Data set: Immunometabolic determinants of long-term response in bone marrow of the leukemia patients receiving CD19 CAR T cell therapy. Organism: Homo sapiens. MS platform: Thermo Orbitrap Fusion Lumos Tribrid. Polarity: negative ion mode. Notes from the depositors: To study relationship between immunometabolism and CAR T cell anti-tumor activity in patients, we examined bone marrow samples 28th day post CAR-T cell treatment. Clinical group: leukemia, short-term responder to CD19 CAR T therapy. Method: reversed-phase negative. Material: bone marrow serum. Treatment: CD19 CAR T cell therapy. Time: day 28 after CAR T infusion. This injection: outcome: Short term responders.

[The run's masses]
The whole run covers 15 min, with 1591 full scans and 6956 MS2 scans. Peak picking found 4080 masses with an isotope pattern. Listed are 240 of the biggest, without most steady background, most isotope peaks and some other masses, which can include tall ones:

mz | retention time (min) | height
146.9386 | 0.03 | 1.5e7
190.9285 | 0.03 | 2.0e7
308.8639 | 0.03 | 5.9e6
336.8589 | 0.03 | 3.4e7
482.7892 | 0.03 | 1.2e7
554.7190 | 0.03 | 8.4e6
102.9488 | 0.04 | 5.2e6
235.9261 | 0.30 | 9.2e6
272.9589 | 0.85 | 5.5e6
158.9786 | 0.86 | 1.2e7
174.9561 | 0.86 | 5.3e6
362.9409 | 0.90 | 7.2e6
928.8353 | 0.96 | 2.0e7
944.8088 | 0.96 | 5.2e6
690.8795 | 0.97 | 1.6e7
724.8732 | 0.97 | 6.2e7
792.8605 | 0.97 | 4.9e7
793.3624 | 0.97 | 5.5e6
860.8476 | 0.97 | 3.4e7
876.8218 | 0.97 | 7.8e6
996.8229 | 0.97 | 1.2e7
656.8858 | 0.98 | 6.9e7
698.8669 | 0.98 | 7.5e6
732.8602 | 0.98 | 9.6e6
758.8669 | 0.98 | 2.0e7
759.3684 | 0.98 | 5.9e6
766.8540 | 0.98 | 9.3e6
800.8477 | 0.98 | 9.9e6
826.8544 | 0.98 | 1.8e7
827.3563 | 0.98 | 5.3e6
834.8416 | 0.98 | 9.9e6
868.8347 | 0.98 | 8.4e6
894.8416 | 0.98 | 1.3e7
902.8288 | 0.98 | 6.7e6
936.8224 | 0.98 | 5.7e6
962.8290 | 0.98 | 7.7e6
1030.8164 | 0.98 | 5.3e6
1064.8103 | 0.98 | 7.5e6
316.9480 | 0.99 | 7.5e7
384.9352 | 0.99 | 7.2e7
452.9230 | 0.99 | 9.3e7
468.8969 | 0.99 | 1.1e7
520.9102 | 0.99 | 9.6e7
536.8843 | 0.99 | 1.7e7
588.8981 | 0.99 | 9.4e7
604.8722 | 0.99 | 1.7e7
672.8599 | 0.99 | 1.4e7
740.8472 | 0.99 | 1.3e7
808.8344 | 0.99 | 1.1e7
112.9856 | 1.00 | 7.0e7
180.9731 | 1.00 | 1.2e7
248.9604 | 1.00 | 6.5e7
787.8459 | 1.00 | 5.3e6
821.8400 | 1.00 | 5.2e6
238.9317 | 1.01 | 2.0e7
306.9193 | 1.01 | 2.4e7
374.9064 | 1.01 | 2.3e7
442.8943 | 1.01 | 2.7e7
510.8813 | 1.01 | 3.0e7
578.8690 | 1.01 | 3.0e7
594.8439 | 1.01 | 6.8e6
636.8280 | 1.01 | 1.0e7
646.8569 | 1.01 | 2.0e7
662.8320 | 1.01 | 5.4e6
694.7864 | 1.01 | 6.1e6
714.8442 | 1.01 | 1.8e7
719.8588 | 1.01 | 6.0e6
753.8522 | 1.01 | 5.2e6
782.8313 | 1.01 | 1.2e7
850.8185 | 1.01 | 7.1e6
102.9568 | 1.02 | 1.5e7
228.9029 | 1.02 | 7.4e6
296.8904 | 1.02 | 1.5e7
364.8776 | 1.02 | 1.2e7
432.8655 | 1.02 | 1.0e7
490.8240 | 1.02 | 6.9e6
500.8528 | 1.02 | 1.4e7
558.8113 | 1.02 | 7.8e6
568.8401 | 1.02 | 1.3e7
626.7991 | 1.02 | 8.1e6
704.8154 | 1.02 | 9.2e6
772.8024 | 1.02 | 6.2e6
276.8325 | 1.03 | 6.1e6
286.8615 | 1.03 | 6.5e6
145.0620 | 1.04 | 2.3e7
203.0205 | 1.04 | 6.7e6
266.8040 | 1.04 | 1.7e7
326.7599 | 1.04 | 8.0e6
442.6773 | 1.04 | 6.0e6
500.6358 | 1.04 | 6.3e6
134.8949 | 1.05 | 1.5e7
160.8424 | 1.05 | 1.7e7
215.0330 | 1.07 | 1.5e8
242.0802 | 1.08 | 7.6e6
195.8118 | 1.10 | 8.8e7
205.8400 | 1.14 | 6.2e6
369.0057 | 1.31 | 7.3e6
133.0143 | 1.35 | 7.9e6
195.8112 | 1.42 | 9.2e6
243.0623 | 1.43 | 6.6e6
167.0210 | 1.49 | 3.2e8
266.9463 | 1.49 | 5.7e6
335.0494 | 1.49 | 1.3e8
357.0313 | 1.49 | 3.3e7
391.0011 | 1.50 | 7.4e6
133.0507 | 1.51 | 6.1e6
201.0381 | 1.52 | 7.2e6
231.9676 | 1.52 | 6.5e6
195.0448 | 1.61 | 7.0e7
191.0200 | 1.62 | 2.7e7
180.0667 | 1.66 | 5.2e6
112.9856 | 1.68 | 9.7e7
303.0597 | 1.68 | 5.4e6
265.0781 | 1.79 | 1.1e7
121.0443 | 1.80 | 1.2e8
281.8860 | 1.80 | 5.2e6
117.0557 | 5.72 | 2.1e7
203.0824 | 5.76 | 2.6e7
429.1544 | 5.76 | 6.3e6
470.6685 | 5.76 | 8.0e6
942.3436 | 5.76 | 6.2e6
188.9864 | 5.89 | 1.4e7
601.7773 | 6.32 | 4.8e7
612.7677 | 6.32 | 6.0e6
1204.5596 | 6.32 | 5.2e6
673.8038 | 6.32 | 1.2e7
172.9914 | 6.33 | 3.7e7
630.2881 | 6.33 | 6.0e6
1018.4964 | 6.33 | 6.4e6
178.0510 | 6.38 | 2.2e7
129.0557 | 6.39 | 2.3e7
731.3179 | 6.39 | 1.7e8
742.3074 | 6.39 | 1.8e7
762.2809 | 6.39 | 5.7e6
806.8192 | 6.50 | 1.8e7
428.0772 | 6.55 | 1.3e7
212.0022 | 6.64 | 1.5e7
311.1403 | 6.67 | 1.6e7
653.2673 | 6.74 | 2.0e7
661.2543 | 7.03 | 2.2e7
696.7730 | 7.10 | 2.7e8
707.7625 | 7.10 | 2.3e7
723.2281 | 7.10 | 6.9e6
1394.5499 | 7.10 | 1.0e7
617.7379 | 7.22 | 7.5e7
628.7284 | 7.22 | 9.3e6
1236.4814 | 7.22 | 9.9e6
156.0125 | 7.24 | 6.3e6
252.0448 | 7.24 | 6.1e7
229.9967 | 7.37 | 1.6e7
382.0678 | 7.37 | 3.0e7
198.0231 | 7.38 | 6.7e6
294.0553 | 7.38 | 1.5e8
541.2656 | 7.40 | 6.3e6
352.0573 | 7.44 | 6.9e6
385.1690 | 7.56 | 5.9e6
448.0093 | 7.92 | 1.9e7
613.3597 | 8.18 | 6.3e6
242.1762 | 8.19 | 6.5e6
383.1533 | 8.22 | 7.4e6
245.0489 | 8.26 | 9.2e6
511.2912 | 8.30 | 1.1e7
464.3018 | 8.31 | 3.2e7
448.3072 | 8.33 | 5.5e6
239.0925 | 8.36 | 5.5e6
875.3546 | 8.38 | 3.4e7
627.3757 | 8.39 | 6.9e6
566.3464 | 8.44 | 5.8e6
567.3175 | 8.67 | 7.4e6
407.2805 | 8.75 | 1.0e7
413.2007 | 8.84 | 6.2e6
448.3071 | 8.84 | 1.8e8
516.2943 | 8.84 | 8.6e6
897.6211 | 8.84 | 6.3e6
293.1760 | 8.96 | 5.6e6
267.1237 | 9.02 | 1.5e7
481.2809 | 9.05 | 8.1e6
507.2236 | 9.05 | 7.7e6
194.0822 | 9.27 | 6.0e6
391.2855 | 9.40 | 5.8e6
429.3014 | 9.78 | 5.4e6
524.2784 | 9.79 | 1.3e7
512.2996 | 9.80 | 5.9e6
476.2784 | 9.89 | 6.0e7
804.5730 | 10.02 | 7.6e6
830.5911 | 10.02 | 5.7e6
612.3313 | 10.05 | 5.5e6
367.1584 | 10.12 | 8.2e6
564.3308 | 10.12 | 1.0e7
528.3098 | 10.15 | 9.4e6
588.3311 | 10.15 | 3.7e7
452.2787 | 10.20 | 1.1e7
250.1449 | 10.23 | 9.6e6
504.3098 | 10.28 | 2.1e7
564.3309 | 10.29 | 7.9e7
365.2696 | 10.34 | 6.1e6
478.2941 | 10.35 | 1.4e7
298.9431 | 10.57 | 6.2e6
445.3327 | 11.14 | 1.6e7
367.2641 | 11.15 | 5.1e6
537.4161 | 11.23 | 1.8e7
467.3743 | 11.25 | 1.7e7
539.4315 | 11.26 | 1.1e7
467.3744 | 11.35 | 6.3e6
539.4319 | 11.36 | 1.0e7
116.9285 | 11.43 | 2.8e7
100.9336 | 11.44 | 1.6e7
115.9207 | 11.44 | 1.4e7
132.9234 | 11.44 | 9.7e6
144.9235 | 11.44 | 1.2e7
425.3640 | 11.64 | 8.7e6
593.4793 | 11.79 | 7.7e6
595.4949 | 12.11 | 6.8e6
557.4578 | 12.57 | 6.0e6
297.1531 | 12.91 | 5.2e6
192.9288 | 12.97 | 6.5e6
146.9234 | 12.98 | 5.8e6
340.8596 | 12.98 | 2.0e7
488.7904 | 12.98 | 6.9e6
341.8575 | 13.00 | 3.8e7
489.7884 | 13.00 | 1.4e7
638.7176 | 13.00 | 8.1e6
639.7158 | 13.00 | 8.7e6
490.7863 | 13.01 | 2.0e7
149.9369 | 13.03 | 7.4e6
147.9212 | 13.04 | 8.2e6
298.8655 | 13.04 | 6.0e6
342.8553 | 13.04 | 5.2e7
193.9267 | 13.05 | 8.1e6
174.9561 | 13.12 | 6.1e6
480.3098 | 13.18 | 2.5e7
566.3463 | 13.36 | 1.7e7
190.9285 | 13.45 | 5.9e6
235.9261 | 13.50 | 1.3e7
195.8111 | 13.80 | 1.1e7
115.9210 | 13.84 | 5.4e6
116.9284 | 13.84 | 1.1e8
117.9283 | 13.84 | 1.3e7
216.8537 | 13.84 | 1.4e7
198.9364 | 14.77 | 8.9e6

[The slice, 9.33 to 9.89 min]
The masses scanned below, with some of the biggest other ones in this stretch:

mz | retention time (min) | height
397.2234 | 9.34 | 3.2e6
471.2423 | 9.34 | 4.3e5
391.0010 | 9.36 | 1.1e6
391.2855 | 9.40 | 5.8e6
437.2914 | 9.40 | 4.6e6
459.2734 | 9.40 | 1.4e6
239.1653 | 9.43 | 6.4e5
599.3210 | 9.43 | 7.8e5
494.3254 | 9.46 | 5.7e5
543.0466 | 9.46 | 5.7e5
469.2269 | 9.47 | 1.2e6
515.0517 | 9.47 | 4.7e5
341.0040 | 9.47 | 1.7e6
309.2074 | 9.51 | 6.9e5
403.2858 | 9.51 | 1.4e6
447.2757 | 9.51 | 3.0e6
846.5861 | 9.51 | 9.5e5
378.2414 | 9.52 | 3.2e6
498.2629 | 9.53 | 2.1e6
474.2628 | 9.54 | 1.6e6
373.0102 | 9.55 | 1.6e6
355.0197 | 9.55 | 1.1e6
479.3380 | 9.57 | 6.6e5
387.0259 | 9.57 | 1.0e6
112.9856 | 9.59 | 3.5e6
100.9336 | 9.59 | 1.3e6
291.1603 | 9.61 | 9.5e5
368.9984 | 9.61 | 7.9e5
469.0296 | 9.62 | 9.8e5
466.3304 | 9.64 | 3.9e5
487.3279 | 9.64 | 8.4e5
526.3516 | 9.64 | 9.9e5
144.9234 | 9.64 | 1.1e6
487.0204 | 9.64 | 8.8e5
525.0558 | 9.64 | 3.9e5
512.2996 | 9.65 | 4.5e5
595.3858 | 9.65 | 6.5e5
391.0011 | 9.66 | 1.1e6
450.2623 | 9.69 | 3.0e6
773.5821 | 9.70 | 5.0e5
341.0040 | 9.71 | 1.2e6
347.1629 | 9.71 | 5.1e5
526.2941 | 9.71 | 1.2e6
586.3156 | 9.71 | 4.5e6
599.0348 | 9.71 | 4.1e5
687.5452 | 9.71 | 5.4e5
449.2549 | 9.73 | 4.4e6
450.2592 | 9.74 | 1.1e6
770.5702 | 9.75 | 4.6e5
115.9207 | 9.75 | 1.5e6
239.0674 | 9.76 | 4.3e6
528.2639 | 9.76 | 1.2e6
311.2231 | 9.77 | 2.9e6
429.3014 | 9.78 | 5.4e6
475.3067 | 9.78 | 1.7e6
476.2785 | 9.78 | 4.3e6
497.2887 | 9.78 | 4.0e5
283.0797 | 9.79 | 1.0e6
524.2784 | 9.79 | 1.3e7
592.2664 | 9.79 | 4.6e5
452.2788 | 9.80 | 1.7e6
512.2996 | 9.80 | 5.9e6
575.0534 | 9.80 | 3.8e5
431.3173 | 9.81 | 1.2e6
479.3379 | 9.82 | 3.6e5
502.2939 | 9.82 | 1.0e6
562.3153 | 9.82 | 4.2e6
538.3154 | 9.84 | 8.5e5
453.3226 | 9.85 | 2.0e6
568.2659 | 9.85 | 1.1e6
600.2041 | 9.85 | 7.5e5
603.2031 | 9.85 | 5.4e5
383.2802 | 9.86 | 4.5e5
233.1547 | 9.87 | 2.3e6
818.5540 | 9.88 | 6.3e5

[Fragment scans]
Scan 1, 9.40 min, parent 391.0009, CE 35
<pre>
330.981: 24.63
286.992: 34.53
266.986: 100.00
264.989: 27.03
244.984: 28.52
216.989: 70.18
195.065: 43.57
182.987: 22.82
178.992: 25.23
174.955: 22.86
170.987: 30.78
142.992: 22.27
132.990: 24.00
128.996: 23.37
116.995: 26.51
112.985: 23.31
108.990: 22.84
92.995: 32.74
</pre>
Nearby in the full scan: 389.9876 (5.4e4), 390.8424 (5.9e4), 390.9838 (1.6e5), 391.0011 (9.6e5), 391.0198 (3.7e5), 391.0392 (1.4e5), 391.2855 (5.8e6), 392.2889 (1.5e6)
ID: No confident formula. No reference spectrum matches. The spectrum may be mixed.

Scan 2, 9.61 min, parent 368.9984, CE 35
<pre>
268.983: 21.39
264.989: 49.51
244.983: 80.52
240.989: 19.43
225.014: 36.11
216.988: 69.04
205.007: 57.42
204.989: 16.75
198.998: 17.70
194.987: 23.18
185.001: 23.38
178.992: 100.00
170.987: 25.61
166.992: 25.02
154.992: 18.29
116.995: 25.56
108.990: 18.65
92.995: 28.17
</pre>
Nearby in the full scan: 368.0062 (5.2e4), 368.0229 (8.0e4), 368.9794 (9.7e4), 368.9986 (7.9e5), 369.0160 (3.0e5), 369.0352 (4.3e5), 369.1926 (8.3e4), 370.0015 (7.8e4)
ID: No confident formula. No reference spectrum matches. The spectrum may be mixed.

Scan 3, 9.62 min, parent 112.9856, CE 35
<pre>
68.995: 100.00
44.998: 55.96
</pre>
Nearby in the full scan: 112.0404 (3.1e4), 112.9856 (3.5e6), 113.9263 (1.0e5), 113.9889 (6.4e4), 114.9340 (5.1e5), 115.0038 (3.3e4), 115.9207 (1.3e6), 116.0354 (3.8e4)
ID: Neutral losses: CO2 to 68.995. Likely Trifluoroacetic acid, O=C(O)C(F)(F)F (C2HF3O2, [M-H]-).
Ranked candidates for C2HF3O2 [M-H]-: 0.81 Trifluoroacetic acid, O=C(O)C(F)(F)F; 0.19 something else

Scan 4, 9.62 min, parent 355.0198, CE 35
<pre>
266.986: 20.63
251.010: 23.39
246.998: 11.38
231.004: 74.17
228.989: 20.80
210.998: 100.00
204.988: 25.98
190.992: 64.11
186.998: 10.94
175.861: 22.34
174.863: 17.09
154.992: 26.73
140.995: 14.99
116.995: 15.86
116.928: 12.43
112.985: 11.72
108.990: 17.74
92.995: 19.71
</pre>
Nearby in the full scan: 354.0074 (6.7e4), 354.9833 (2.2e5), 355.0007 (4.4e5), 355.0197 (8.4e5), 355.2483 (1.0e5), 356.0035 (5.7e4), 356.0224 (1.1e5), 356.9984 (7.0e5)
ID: No confident formula. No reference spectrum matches.

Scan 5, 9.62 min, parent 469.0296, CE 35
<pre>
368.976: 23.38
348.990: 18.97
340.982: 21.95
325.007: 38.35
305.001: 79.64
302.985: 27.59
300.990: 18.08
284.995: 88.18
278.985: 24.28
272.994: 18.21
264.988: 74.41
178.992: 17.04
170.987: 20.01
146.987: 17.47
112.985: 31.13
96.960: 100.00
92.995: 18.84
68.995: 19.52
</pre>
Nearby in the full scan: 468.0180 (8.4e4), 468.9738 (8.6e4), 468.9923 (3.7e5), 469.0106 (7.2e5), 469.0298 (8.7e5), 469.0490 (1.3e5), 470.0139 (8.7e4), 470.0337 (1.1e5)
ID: Reads as metal adduct ion. The spectrum may be mixed.

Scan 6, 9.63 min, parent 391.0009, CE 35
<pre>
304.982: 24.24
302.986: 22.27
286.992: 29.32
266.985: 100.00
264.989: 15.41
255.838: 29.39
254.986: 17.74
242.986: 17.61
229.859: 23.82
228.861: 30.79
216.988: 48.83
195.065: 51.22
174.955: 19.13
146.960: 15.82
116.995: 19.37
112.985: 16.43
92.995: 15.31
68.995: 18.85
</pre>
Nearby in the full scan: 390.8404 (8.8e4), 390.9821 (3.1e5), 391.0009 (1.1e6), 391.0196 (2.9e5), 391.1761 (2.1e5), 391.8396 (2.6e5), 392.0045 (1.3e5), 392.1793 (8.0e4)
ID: No confident formula. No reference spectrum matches.

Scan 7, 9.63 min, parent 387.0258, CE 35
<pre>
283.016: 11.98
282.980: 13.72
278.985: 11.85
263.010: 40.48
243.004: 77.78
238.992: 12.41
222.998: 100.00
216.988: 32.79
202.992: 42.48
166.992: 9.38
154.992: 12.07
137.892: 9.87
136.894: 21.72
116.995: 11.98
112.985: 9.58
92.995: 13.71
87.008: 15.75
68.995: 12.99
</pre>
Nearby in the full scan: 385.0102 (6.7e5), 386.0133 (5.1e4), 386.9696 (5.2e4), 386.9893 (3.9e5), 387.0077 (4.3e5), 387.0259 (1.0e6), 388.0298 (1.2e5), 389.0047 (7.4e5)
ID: No confident formula. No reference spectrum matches.

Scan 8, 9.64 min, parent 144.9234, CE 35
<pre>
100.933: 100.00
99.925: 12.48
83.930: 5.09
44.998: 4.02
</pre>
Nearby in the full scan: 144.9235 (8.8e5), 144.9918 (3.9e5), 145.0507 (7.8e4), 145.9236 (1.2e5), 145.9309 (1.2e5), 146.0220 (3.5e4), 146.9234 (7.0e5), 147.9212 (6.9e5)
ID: Reads as inorganic or metal-containing ion.

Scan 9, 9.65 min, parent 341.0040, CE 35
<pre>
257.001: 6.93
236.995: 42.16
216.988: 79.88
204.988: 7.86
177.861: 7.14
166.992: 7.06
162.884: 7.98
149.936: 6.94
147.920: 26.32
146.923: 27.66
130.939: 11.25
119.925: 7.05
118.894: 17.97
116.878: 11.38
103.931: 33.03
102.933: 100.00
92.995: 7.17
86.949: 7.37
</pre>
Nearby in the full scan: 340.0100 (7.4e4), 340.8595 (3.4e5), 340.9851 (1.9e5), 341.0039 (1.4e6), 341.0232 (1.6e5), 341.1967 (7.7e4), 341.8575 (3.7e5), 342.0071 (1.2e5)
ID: Reads as nickel adduct ion (NiC10H11N4O6-).

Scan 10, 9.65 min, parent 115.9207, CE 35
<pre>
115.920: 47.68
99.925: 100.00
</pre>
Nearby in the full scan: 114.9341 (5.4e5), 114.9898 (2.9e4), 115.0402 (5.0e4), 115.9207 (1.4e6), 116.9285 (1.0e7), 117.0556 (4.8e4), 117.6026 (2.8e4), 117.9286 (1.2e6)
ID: Reads as inorganic or metal-containing ion. This scan alone may not settle the call.

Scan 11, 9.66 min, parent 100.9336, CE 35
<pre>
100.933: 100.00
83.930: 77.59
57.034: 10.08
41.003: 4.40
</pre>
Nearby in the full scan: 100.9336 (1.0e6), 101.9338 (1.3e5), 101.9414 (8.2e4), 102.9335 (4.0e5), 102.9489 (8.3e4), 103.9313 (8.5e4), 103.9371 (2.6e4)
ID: No confident formula. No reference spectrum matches.

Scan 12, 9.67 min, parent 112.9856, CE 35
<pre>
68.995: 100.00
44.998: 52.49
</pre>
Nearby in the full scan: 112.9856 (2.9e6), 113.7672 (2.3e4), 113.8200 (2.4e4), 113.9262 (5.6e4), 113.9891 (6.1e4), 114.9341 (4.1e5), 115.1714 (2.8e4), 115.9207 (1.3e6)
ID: Neutral losses: CO2 to 68.995. Likely Trifluoroacetic acid, O=C(O)C(F)(F)F (C2HF3O2, [M-H]-). Likely class: Carboxylic acids and derivatives.
Ranked candidates for C2HF3O2 [M-H]-: 0.81 Trifluoroacetic acid, O=C(O)C(F)(F)F; 0.19 something else

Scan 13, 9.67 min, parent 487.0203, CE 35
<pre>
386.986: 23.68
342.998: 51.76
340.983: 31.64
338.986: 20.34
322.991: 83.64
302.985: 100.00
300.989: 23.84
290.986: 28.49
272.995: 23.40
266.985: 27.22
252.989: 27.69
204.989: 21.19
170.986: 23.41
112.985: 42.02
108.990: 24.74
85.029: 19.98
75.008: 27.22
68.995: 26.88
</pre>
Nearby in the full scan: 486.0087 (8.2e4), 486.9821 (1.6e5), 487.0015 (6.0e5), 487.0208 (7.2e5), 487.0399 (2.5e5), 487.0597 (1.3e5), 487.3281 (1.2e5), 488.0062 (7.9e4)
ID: No confident formula. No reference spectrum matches. The spectrum may be mixed.

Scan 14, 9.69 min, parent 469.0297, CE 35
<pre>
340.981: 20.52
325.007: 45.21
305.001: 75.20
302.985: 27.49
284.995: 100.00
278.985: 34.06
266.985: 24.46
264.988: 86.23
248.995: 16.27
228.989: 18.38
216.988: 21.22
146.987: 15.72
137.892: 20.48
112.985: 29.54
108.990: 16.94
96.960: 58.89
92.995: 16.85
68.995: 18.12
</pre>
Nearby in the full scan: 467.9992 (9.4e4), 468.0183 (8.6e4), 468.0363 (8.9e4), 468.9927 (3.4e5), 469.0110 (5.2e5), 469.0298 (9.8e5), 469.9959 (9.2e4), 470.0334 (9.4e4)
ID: Reads as metal adduct ion.

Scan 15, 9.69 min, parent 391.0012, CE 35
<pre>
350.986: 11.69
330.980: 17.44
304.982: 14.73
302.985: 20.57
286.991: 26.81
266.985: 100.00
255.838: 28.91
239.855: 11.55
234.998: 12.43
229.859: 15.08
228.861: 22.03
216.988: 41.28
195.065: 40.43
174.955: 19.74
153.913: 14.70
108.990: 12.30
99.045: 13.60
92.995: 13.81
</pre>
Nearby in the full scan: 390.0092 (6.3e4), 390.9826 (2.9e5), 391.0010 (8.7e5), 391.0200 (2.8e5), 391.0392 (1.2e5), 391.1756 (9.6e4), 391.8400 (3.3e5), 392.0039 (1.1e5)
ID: No confident formula. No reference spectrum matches.

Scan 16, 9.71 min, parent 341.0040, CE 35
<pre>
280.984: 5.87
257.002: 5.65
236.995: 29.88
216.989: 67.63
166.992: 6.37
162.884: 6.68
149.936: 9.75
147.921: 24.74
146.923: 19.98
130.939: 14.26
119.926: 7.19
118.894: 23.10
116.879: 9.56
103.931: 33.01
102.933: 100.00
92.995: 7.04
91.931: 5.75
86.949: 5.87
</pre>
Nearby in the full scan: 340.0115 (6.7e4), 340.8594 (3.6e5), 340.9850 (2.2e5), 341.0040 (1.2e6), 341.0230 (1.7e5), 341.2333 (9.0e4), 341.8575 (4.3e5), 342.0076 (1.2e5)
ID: Reads as nickel adduct ion (NiC10H11N4O6-).

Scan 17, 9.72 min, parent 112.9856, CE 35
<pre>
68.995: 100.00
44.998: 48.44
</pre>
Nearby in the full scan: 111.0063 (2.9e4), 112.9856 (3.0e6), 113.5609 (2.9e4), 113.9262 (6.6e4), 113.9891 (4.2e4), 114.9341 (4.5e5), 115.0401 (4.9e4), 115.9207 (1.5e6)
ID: Neutral losses: CO2 to 68.995. Likely Trifluoroacetic acid, O=C(O)C(F)(F)F (C2HF3O2, [M-H]-).
Ranked candidates for C2HF3O2 [M-H]-: 0.81 Trifluoroacetic acid, O=C(O)C(F)(F)F; 0.19 something else

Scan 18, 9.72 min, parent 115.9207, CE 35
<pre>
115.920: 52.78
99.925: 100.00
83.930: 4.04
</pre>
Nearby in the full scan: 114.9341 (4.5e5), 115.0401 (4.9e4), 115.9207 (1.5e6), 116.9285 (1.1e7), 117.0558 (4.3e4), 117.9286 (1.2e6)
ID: Reads as inorganic or metal-containing ion. This scan alone may not settle the call.

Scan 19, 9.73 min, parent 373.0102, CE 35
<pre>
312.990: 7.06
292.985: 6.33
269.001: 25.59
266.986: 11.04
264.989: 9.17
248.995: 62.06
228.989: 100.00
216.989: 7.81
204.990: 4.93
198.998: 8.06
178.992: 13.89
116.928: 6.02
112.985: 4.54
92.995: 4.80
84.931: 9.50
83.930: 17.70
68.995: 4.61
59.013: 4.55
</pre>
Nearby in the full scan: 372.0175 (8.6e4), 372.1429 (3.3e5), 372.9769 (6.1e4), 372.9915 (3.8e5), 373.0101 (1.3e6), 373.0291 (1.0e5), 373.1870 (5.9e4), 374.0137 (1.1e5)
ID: Formula candidates: C16H9ClF3O5-, score 0.19. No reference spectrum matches.

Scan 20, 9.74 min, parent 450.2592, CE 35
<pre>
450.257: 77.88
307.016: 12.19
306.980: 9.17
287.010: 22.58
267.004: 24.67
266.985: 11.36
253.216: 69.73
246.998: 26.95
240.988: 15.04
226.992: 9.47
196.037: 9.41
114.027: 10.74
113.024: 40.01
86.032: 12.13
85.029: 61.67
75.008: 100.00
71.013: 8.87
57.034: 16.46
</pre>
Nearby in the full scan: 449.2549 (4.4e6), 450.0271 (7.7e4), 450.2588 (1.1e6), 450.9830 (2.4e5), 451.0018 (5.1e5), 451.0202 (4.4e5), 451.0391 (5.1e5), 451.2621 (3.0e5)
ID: Ion C25H37O7-, likely [M-H]- of C25H38O7; structure open. The selected precursor is its M+1 isotope peak.

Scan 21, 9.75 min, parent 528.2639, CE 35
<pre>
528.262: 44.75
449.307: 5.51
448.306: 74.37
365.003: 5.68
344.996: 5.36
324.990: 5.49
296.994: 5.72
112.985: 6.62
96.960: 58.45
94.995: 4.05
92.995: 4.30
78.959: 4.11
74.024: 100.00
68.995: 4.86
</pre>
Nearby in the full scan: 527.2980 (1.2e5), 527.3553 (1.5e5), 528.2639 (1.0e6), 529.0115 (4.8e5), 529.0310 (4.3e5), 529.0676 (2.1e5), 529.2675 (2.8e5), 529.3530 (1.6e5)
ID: Neutral losses: SO3 to 448.306. Ion C26H42NO8S-, likely [M-H]- of C26H43NO8S; structure open. Likely class: Steroids and steroid derivatives. This scan alone may not settle the call.
Ranked candidates for C26H43NO8S [M-H]-: 0.21 CC(CCC(=O)NCC(=O)O)C1CCC2C3C(O)CC4CC(OS(=O)(=O)O)CCC4(C)C3CCC12C; 0.12 glycochenodeoxycholic acid 7-sulfate, CC(CCC(=O)NCC(=O)O)C1CCC2C3C(OS(=O)(=O)O)CC4CC(O)CCC4(C)C3CCC12C; 0.67 something else

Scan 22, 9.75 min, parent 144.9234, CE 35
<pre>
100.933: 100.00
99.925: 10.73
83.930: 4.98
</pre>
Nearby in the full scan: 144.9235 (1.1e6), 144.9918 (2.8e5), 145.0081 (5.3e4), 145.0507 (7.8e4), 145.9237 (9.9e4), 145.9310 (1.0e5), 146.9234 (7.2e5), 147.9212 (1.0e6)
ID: Reads as inorganic or metal-containing ion.

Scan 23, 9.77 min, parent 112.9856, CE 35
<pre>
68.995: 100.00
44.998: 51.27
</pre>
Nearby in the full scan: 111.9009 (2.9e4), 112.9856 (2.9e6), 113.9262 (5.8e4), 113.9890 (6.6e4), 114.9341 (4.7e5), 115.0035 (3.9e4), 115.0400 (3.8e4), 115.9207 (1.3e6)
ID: Neutral losses: CO2 to 68.995. Likely Trifluoroacetic acid, O=C(O)C(F)(F)F (C2HF3O2, [M-H]-).
Ranked candidates for C2HF3O2 [M-H]-: 0.81 Trifluoroacetic acid, O=C(O)C(F)(F)F; 0.19 something else

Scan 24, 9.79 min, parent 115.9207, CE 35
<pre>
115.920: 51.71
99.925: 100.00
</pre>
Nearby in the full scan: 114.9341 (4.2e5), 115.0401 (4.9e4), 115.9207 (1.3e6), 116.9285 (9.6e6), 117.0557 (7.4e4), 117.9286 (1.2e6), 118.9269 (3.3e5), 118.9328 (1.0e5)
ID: Reads as inorganic or metal-containing ion. This scan alone may not settle the call.

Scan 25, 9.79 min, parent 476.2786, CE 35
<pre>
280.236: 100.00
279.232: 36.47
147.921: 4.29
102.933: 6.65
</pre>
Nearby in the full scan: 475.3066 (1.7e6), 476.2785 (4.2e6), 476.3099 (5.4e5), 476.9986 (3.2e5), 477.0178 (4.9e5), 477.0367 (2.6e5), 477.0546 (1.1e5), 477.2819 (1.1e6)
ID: [M-H]- of LPE 18:2, C23H44NO7P (rule-based lipid annotation). Double-bond position and branching are not determined.

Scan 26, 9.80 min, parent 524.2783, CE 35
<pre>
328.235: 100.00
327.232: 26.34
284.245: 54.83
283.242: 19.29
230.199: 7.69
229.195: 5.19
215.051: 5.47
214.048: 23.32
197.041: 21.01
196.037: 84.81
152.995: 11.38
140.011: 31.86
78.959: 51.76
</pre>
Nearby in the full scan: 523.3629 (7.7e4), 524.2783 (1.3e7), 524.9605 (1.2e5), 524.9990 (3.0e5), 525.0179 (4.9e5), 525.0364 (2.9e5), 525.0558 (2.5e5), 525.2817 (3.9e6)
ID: [M-H]- of LPE 22:6, C27H44NO7P (rule-based lipid annotation). Double-bond position and branching are not determined.

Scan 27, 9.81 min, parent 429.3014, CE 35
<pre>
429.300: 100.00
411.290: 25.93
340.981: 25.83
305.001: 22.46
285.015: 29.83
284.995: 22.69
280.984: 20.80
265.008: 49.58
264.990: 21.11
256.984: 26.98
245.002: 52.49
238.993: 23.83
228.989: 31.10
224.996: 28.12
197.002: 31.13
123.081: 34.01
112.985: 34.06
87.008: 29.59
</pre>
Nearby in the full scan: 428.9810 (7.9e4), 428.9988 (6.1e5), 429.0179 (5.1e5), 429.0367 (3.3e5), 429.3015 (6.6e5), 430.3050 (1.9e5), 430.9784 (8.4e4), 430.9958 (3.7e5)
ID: Tentative composition C27H41O4-. This ion alone may not settle the call. Much of the strong signal is not assigned to this ion. The spectrum may be mixed.

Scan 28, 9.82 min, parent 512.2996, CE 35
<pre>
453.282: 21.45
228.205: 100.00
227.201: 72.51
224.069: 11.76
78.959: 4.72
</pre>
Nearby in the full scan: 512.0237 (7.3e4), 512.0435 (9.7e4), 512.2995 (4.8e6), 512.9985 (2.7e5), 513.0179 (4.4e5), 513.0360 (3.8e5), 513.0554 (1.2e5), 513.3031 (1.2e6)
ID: Composition C23H47NO9P-; not identified further.

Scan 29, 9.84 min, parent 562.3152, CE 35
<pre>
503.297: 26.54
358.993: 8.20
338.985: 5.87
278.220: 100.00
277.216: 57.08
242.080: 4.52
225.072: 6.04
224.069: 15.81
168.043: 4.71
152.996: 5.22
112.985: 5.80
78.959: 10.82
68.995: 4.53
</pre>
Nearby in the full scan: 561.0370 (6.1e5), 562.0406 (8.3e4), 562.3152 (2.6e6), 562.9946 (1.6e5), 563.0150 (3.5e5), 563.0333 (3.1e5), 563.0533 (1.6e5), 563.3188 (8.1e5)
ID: Composition C27H49NO9P-; not identified further.

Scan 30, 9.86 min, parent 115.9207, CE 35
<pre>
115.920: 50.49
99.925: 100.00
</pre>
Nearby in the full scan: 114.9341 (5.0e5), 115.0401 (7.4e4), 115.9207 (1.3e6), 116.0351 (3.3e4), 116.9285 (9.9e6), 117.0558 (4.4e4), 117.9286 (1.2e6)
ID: Reads as inorganic or metal-containing ion. This scan alone may not settle the call.

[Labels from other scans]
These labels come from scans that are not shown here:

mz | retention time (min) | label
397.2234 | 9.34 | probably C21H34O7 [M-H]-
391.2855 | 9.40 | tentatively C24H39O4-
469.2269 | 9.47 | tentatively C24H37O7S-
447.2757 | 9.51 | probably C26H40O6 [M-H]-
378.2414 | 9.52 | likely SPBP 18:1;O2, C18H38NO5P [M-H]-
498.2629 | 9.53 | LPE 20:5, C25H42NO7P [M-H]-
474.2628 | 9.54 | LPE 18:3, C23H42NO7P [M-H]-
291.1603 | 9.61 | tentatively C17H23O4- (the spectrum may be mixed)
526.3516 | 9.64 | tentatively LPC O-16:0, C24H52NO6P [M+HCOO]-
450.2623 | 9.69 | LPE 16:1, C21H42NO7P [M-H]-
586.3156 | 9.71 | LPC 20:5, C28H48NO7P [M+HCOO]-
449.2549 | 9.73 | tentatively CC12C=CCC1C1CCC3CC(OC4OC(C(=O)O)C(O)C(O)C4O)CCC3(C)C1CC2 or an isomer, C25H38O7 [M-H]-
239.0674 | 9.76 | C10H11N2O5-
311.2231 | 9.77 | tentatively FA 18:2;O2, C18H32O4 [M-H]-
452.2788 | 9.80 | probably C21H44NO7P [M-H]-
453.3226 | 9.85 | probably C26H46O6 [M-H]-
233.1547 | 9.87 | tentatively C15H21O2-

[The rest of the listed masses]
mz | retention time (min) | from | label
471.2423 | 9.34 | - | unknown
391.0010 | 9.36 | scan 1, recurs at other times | unknown (perhaps background, or a peak's tail)
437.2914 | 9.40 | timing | probably [M+HCOO]- of the molecule that gives 391.2855 (tentatively C24H40O4)
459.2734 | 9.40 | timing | probably [M-H+HCOONa]- of the molecule that gives 391.2855 (tentatively C24H40O4)
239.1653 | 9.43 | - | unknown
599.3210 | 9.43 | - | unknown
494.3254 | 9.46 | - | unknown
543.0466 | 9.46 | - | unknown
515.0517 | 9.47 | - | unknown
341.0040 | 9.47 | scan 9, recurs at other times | probably a nickel adduct ion (perhaps background, or a peak's tail)
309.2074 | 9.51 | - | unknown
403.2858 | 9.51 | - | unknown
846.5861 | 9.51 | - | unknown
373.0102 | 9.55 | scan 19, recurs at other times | unknown (perhaps background, or a peak's tail)
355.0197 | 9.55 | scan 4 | unknown
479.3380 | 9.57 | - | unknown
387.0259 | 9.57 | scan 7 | unknown
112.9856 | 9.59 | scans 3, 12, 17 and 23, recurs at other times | likely Trifluoroacetic acid, C2HF3O2 [M-H]-, usually a lab contaminant (perhaps background, or a peak's tail)
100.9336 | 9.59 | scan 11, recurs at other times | unknown (perhaps background, or a peak's tail)
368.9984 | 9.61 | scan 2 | unknown
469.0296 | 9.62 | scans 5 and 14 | probably a metal adduct ion
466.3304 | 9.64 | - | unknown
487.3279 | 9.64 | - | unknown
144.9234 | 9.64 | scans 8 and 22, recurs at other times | probably an inorganic or metal-containing ion (perhaps background, or a peak's tail)
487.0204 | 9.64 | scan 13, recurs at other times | unknown (perhaps background, or a peak's tail)
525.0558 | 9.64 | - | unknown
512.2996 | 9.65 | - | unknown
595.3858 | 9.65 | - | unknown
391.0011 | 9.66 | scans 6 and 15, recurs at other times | unknown (perhaps background, or a peak's tail)
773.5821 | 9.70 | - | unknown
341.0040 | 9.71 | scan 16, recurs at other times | probably a nickel adduct ion (perhaps background, or a peak's tail)
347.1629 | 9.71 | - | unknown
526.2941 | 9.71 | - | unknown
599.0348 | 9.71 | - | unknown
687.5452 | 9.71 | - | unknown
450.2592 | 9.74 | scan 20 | perhaps an isotope peak of C25H37O7-
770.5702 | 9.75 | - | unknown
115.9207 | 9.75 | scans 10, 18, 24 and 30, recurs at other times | probably an inorganic or metal-containing ion (perhaps background, or a peak's tail)
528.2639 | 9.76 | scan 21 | probably C26H43NO8S [M-H]-
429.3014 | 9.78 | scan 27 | tentatively C27H41O4- (the spectrum may be mixed), which with 475.3067 and 497.2887 fits [M-H]- of C27H42O4
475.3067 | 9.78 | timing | probably [M+HCOO]- of the molecule that gives 429.3014 (tentatively C27H42O4)
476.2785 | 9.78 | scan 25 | LPE 18:2, C23H44NO7P [M-H]-
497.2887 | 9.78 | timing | probably [M-H+HCOONa]- of the molecule that gives 429.3014 (tentatively C27H42O4)
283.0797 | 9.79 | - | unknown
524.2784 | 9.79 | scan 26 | LPE 22:6, C27H44NO7P [M-H]-
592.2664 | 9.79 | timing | probably [M-H+HCOONa]- of the molecule that gives 524.2784 (LPE 22:6)
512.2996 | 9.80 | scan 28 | probably C23H47NO9P-
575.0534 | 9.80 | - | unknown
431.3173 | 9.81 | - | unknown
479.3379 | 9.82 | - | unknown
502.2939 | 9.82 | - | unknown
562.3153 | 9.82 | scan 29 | probably C27H49NO9P-
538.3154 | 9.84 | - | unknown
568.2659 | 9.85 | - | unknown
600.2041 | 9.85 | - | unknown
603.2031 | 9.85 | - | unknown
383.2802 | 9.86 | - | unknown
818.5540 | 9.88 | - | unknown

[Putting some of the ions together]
- At 9.40 min, 3 masses probably come from one molecule, C24H40O4: 391.2855 [M-H]-, 437.2914 [M+HCOO]- and 459.2734 [M-H+HCOONa]-.
- At 9.78 min, 3 masses probably come from one molecule, C27H42O4: 429.3014 [M-H]-, 475.3067 [M+HCOO]- and 497.2887 [M-H+HCOONa]-.
- At 9.79 min, 2 masses probably come from one molecule, LPE 22:6 (C27H44NO7P): 524.2784 [M-H]- and 592.2664 [M-H+HCOONa]-.